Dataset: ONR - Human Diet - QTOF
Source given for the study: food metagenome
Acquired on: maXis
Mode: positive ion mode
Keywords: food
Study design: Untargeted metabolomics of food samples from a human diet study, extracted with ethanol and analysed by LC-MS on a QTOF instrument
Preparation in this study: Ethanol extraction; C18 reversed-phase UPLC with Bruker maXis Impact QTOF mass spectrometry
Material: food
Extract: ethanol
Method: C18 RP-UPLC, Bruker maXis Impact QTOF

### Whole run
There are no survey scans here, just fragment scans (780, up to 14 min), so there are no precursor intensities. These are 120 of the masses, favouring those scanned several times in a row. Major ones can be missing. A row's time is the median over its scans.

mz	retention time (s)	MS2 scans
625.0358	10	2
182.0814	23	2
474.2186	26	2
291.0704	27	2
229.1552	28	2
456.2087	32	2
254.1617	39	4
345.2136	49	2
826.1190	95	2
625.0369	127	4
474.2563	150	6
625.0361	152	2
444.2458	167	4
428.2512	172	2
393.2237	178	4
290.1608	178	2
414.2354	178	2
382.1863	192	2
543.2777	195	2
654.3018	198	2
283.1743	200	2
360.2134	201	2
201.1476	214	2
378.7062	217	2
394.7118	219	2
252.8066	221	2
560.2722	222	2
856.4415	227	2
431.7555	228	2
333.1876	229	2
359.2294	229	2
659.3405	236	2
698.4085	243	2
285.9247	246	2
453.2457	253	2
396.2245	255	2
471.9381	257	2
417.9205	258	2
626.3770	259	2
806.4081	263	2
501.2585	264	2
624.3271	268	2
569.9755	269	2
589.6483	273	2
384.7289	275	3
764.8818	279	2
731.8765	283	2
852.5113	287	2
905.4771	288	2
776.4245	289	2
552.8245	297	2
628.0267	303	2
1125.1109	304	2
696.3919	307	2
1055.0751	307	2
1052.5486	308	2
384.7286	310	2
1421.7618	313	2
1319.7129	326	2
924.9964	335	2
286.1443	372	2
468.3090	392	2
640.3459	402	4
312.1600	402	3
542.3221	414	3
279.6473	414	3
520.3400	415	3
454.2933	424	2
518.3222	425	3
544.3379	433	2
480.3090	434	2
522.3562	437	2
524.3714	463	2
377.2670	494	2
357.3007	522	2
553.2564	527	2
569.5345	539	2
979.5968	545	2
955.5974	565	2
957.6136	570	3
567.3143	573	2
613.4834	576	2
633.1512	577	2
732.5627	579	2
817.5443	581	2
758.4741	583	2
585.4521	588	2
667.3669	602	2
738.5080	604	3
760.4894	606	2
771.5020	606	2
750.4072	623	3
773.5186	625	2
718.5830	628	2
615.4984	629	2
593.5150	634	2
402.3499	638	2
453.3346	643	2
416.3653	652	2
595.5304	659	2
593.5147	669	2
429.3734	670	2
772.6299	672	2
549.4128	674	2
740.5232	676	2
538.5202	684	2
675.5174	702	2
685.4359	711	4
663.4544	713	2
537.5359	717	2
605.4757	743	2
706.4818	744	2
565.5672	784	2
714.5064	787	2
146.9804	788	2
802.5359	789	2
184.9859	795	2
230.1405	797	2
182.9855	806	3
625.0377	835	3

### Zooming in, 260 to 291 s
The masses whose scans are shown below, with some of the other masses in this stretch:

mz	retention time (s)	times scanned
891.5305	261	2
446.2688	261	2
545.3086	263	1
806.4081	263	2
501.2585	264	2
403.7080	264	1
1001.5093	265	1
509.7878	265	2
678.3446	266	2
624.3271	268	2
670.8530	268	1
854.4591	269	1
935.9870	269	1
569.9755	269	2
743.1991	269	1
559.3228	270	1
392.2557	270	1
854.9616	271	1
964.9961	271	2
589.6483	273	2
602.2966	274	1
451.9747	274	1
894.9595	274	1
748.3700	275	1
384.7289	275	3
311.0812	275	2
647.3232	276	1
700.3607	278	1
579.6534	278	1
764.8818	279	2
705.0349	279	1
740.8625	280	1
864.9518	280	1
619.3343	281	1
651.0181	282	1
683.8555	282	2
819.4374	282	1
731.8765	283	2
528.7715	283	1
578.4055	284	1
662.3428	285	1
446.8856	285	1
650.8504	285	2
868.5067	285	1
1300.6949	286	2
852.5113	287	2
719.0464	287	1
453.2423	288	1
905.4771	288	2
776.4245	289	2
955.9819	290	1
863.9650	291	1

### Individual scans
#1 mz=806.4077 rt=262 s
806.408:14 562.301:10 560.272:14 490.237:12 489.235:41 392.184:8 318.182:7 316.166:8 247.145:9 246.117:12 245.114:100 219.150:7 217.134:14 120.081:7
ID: [M+H]+ of C41H55N7O10; a weak lead is CC(NC(=O)C(NC(=O)C(N)Cc1ccccc1)C(C)C)C(=O)N1CCCC1C(=O)NC(Cc1ccccc1)C(=O)N1CCCC1C(=O)NC(CCC(=O)O)C(=O)O or something close to it.
Fragment ions: 806.408 C41H56N7O10+ precursor; 560.272 C27H38N5O8+; 489.235 C24H33N4O7+; 318.182 C17H24N3O3+; 316.166 C17H22N3O3+; 247.145 C14H19N2O2+; 219.150 C13H19N2O+; 217.134 C13H17N2O+; 120.081 C8H10N+

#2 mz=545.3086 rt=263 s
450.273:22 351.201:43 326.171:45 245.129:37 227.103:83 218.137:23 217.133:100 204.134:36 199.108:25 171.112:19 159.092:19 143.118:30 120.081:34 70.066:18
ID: Ion C27H41N6O6+, likely [M+H]+ of C27H40N6O6; structure open. This scan alone may not settle the call.
Fragment ions: 326.171 C15H24N3O5+; 245.129 C14H17N2O2+; 227.103 C10H15N2O4+; 217.133 C13H17N2O+; 204.134 C8H18N3O3+; 199.108 C9H15N2O3+; 159.092 C10H11N2+; 143.118 C7H15N2O+; 120.081 C8H10N+; 70.066 C4H8N+
Chance of each structure for C27H40N6O6 [M+H]+: 9% CC(C)CC(NC(=O)C(NC(=O)C(CCC(N)=O)NC(=O)C(N)Cc1c[nH]c2ccccc12)C(C)C)C(=O)O (in silico); 5% CCC(C)C(NC(=O)C(NC(=O)C(CCC(N)=O)NC(=O)C(N)Cc1c[nH]c2ccccc12)C(C)C)C(=O)O (in silico); 86% not listed

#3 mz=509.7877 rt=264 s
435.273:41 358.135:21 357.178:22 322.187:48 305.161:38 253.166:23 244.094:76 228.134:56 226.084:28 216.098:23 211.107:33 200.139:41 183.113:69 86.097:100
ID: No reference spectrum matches. No formula scored well. Fragments with one fitting formula: 86.097 C5H12N+. Commonly read as 86.097 (leucine or isoleucine immonium), though other structures fit.

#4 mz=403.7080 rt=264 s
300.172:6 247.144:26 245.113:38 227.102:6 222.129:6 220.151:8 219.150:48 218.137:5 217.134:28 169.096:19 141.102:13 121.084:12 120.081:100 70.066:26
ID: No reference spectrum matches. No formula scored well. Fragments with one fitting formula: 141.102 C7H13N2O+, 120.081 C8H10N+, 70.066 C4H8N+. Commonly read as 120.081 (phenylalanine immonium), 70.066 (proline immonium), though other structures fit.

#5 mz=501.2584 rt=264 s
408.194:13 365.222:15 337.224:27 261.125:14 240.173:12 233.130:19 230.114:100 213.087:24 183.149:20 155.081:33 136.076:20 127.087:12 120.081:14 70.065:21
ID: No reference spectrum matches. No formula scored well. Fragments with one fitting formula: 136.076 C8H10NO+, 127.087 C6H11N2O+, 120.081 C8H10N+, 70.065 C4H8N+. Commonly read as 136.076 (tyrosine immonium), 70.065 (proline immonium), though other structures fit.

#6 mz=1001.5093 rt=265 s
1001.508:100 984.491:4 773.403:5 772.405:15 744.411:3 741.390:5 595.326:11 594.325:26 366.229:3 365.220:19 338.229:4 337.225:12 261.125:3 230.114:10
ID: [M+H]+ of C50H68N10O12; a weak lead is CCC(C)C(NC(=O)C1CCCN1C(=O)CNC(=O)C1CCCN1C(=O)C(Cc1ccccc1)NC(=O)C1CCCN1C(=O)C(N)Cc1ccc(O)cc1)C(=O)N1CCCC1C(=O)NC(CC(N)=O)C(=O)O or something close to it.
Fragment ions: 1001.508 C50H69N10O12+ precursor; 337.225 C17H29N4O3+; 261.125 C14H17N2O3+; 230.114 C9H16N3O4+
Chance of each structure for C50H68N10O12 [M+H]+: 38% CCC(C)C(NC(=O)C1CCCN1C(=O)CNC(=O)C1CCCN1C(=O)C(Cc1ccccc1)NC(=O)C1CCCN1C(=O)C(N)Cc1ccc(O)cc1)C(=O)N1CCCC1C(=O)NC(CC(N)=O)C(=O)O; 62% not listed

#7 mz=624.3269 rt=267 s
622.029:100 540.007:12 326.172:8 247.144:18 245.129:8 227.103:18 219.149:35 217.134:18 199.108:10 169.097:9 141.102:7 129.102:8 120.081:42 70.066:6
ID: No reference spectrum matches. No formula scored well. Fragments with one fitting formula: 169.097 C8H13N2O2+, 141.102 C7H13N2O+, 129.102 C6H13N2O+, 120.081 C8H10N+, 70.066 C4H8N+. Commonly read as 120.081 (phenylalanine immonium), though other structures fit.

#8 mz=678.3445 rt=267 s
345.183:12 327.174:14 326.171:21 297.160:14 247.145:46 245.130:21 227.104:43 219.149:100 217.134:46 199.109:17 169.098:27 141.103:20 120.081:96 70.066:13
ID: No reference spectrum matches. No formula scored well. Fragments with one fitting formula: 169.098 C8H13N2O2+, 141.103 C7H13N2O+, 120.081 C8H10N+. Commonly read as 120.081 (phenylalanine immonium), though other structures fit.

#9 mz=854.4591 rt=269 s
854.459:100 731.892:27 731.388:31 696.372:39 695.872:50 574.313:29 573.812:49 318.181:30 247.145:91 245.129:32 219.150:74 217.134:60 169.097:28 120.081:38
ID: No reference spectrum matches. No formula scored well. Fragments with one fitting formula: 169.097 C8H13N2O2+, 120.081 C8H10N+. Commonly read as 120.081 (phenylalanine immonium), though other structures fit.

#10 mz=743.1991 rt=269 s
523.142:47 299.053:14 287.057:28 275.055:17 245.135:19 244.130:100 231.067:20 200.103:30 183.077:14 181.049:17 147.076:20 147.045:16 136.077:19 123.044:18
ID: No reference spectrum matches. No formula scored well.

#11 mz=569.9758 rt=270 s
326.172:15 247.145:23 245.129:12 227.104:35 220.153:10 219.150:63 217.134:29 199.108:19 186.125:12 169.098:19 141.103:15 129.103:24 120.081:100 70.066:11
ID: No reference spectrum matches. No formula scored well. Fragments with one fitting formula: 169.098 C8H13N2O2+, 141.103 C7H13N2O+, 129.103 C6H13N2O+, 120.081 C8H10N+. Commonly read as 120.081 (phenylalanine immonium), though other structures fit.

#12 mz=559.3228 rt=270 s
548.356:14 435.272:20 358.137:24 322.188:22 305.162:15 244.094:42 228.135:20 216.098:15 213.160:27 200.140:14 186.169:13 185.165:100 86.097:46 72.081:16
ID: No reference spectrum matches. No formula scored well. Fragments with one fitting formula: 86.097 C5H12N+, 72.081 C4H10N+. Commonly read as 86.097 (leucine or isoleucine immonium), though other structures fit.

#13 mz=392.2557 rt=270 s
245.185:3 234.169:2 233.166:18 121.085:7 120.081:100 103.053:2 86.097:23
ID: [M+H]+ of C21H33N3O4; a weak lead is Phe-Leu-Ile, CCC(C)C(NC(=O)C(CC(C)C)NC(=O)C(N)Cc1ccccc1)C(=O)O or something close to it.
Fragment ions: 233.166 C14H21N2O+; 120.081 C8H10N+; 86.097 C5H12N+

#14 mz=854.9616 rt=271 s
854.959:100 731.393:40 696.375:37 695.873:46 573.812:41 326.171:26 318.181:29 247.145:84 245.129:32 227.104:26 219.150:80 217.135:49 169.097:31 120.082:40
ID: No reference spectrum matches. No formula scored well. Fragments with one fitting formula: 120.082 C8H10N+. Commonly read as 120.082 (phenylalanine immonium), though other structures fit.

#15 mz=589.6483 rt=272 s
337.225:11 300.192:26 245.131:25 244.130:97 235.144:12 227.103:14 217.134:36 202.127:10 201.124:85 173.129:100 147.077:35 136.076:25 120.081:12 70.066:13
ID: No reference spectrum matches. No formula scored well. Fragments with one fitting formula: 173.129 C8H17N2O2+, 147.077 C5H11N2O3+, 136.076 C8H10NO+, 120.081 C8H10N+, 70.066 C4H8N+. Commonly read as 136.076 (tyrosine immonium), though other structures fit.

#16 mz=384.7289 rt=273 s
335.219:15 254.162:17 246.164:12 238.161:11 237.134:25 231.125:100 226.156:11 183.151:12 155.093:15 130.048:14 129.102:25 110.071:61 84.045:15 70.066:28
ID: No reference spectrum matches. No formula scored well. Fragments with one fitting formula: 155.093 C6H11N4O+, 84.045 C4H6NO+, 70.066 C4H8N+. Commonly read as 84.045 (glutamate or glutamine fragment), 70.066 (proline immonium), though other structures fit.

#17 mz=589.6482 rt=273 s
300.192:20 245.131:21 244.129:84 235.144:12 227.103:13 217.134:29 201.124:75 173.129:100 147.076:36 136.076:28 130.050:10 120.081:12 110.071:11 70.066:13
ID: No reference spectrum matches. No formula scored well. Fragments with one fitting formula: 173.129 C8H17N2O2+, 147.076 C5H11N2O3+, 136.076 C8H10NO+, 130.050 C5H8NO3+, 120.081 C8H10N+, 110.071 C5H8N3+, 70.066 C4H8N+. Commonly read as 136.076 (tyrosine immonium), though other structures fit.

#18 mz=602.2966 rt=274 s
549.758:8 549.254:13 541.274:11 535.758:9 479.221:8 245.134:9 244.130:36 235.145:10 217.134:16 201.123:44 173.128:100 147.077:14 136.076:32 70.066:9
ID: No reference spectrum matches. No formula scored well. Fragments with one fitting formula: 147.077 C5H11N2O3+, 136.076 C8H10NO+. Commonly read as 136.076 (tyrosine immonium), though other structures fit.

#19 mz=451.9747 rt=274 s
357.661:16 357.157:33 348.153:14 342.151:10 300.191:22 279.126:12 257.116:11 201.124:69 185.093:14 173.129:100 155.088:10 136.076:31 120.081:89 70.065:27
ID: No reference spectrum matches. No formula scored well. Fragments with one fitting formula: 173.129 C8H17N2O2+, 136.076 C8H10NO+, 120.081 C8H10N+, 70.065 C4H8N+. Commonly read as 136.076 (tyrosine immonium), 120.081 (phenylalanine immonium), 70.065 (proline immonium), though other structures fit.

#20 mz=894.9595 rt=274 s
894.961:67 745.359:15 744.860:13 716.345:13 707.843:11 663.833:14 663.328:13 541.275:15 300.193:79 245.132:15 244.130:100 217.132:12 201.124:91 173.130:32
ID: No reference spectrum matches. No formula scored well.

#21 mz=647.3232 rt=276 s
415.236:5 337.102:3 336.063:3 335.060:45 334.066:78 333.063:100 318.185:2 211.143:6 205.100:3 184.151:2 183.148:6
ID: Ion C31H47N6O7S+, likely [M+H]+ of C31H46N6O7S; structure open. This scan alone may not settle the call.

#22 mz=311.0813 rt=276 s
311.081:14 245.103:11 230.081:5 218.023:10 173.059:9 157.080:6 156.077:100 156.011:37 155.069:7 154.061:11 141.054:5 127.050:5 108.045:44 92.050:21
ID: Likely Sulfadimethoxine, COc1cc(NS(=O)(=O)c2ccc(N)cc2)nc(OC)n1 (C12H14N4O4S, [M+H]+).
Fragment ions: 311.081 C12H15N4O4S+ precursor; 245.103 C12H13N4O2+ loss of H2O2S; 218.023 C6H8N3O4S+ (*S(=O)(=O)Nc1cc(OC)nc(OC)n1); 156.077 C6H10N3O2+ (*Nc1cc(OC)nc(OC)n1); 156.011 C6H6NO2S+ (*S(=O)(=O)c1ccc(N)cc1); 154.061 C6H8N3O2+ (*Nc1cc(OC)nc(OC)n1); 127.050 C5H7N2O2+; 108.045 C6H6NO+; 92.050 C6H6N+ (*c1ccc(N)cc1)
Chance of each structure for C12H14N4O4S [M+H]+: 79% Sulfadimethoxine, COc1cc(NS(=O)(=O)c2ccc(N)cc2)nc(OC)n1; 9% sulphamoprine, COc1cc(OC)nc(NS(=O)(=O)c2ccc(N)cc2)n1; 5% Sulfadoxine, COc1ncnc(NS(=O)(=O)c2ccc(N)cc2)c1OC; 7% not listed

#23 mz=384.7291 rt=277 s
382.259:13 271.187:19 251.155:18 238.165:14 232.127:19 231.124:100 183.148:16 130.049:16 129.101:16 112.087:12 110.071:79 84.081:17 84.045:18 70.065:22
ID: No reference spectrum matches. No formula scored well. Fragments with one fitting formula: 112.087 C5H10N3+, 110.071 C5H8N3+, 84.081 C5H10N+. Commonly read as 110.071 (histidine immonium), 84.081 (lysine or pipecolate immonium), though other structures fit.

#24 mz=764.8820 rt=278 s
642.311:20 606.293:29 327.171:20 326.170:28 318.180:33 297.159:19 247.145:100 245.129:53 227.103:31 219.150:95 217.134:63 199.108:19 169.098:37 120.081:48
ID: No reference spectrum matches. No formula scored well. Fragments with one fitting formula: 169.098 C8H13N2O2+, 120.081 C8H10N+. Commonly read as 120.081 (phenylalanine immonium), though other structures fit.

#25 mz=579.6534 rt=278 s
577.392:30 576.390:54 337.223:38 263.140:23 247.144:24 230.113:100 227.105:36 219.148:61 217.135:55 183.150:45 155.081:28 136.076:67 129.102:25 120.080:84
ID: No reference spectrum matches. No formula scored well. Fragments with one fitting formula: 155.081 C7H11N2O2+, 136.076 C8H10NO+. Commonly read as 136.076 (tyrosine immonium), though other structures fit.

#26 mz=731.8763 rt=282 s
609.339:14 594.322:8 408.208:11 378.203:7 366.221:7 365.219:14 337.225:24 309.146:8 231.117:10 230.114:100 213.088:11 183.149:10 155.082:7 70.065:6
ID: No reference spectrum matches. No formula scored well. Fragments with one fitting formula: 155.082 C7H11N2O2+, 70.065 C4H8N+.

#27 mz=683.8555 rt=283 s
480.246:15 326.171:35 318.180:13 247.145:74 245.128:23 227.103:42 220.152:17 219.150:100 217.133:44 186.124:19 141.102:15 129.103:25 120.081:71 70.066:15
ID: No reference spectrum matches. No formula scored well. Fragments with one fitting formula: 120.081 C8H10N+. Commonly read as 120.081 (phenylalanine immonium), though other structures fit.

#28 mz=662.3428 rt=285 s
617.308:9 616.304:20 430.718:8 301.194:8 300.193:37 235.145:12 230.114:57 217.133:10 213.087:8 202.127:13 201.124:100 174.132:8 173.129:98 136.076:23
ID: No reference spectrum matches. No formula scored well. Fragments with one fitting formula: 173.129 C8H17N2O2+, 136.076 C8H10NO+. Commonly read as 136.076 (tyrosine immonium), though other structures fit.

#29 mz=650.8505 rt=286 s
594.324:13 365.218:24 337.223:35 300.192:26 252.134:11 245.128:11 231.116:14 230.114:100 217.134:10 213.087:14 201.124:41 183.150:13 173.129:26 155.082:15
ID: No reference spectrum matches. No formula scored well. Fragments with one fitting formula: 173.129 C8H17N2O2+, 155.082 C7H11N2O2+.

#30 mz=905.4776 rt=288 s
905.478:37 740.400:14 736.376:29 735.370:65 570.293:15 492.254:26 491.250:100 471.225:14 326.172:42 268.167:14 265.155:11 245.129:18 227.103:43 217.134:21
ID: Likely CC(NC(=O)C(N)C(C)C)C(=O)N1CCCC1C(=O)NC(Cc1ccccc1)C(=O)N1CCCC1C(=O)NC(CCC(=O)O)C(=O)NC(C(=O)NC(Cc1ccccc1)C(=O)O)C(C)C or a close isomer (C46H64N8O11, [M+H]+).
Fragment ions: 905.478 C46H65N8O11+ precursor; 268.167 C13H22N3O3+; 265.155 C14H21N2O3+; 245.129 C14H17N2O2+; 227.103 C10H15N2O4+; 217.134 C13H17N2O+

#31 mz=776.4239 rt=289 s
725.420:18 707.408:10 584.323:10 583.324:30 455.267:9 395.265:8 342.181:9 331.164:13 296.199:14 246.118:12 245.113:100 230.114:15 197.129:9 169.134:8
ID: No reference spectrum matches. No formula scored well. Fragments with one fitting formula: 169.134 C9H17N2O+.

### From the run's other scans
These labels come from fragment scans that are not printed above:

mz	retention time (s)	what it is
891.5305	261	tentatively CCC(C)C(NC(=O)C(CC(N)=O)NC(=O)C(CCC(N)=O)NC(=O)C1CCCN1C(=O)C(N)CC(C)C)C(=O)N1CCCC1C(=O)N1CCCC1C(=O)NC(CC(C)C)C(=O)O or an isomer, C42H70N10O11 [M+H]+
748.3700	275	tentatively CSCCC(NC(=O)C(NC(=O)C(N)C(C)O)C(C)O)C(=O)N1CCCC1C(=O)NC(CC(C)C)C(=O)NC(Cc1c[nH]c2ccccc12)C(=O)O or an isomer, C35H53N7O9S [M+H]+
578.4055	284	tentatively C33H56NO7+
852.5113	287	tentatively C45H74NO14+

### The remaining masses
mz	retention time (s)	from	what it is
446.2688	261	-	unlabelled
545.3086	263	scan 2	probably C27H40N6O6 [M+H]+
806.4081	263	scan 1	tentatively CC(NC(=O)C(NC(=O)C(N)Cc1ccccc1)C(C)C)C(=O)N1CCCC1C(=O)NC(Cc1ccccc1)C(=O)N1CCCC1C(=O)NC(CCC(=O)O)C(=O)O or an isomer, C41H55N7O10 [M+H]+
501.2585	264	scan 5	unlabelled
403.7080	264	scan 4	unlabelled
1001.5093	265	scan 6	tentatively CCC(C)C(NC(=O)C1CCCN1C(=O)CNC(=O)C1CCCN1C(=O)C(Cc1ccccc1)NC(=O)C1CCCN1C(=O)C(N)Cc1ccc(O)cc1)C(=O)N1CCCC1C(=O)NC(CC(N)=O)C(=O)O or an isomer, C50H68N10O12 [M+H]+
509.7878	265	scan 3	unlabelled
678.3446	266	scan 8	unlabelled
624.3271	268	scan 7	unlabelled
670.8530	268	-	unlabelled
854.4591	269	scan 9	unlabelled
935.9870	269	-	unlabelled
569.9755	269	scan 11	unlabelled
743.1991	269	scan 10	unlabelled
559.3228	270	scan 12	unlabelled
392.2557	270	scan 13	tentatively Phe-Leu-Ile or an isomer, C21H33N3O4 [M+H]+
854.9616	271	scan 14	unlabelled
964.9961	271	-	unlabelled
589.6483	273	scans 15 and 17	unlabelled
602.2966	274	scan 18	unlabelled
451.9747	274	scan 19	unlabelled
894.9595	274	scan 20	unlabelled
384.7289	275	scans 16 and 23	unlabelled
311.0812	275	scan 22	likely Sulfadimethoxine, C12H14N4O4S [M+H]+, often an added standard
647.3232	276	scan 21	probably C31H46N6O7S [M+H]+
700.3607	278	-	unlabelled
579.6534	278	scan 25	unlabelled
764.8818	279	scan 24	unlabelled
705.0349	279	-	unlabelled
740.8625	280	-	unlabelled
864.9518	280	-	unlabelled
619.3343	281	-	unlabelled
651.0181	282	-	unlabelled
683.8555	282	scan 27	unlabelled
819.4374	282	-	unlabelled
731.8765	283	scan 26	unlabelled
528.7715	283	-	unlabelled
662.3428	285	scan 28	unlabelled
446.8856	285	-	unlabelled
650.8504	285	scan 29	unlabelled
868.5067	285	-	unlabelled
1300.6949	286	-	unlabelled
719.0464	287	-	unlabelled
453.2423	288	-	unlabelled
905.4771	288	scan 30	likely CC(NC(=O)C(N)C(C)C)C(=O)N1CCCC1C(=O)NC(Cc1ccccc1)C(=O)N1CCCC1C(=O)NC(CCC(=O)O)C(=O)NC(C(=O)NC(Cc1ccccc1)C(=O)O)C(C)C or an isomer, C46H64N8O11 [M+H]+
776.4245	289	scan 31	unlabelled
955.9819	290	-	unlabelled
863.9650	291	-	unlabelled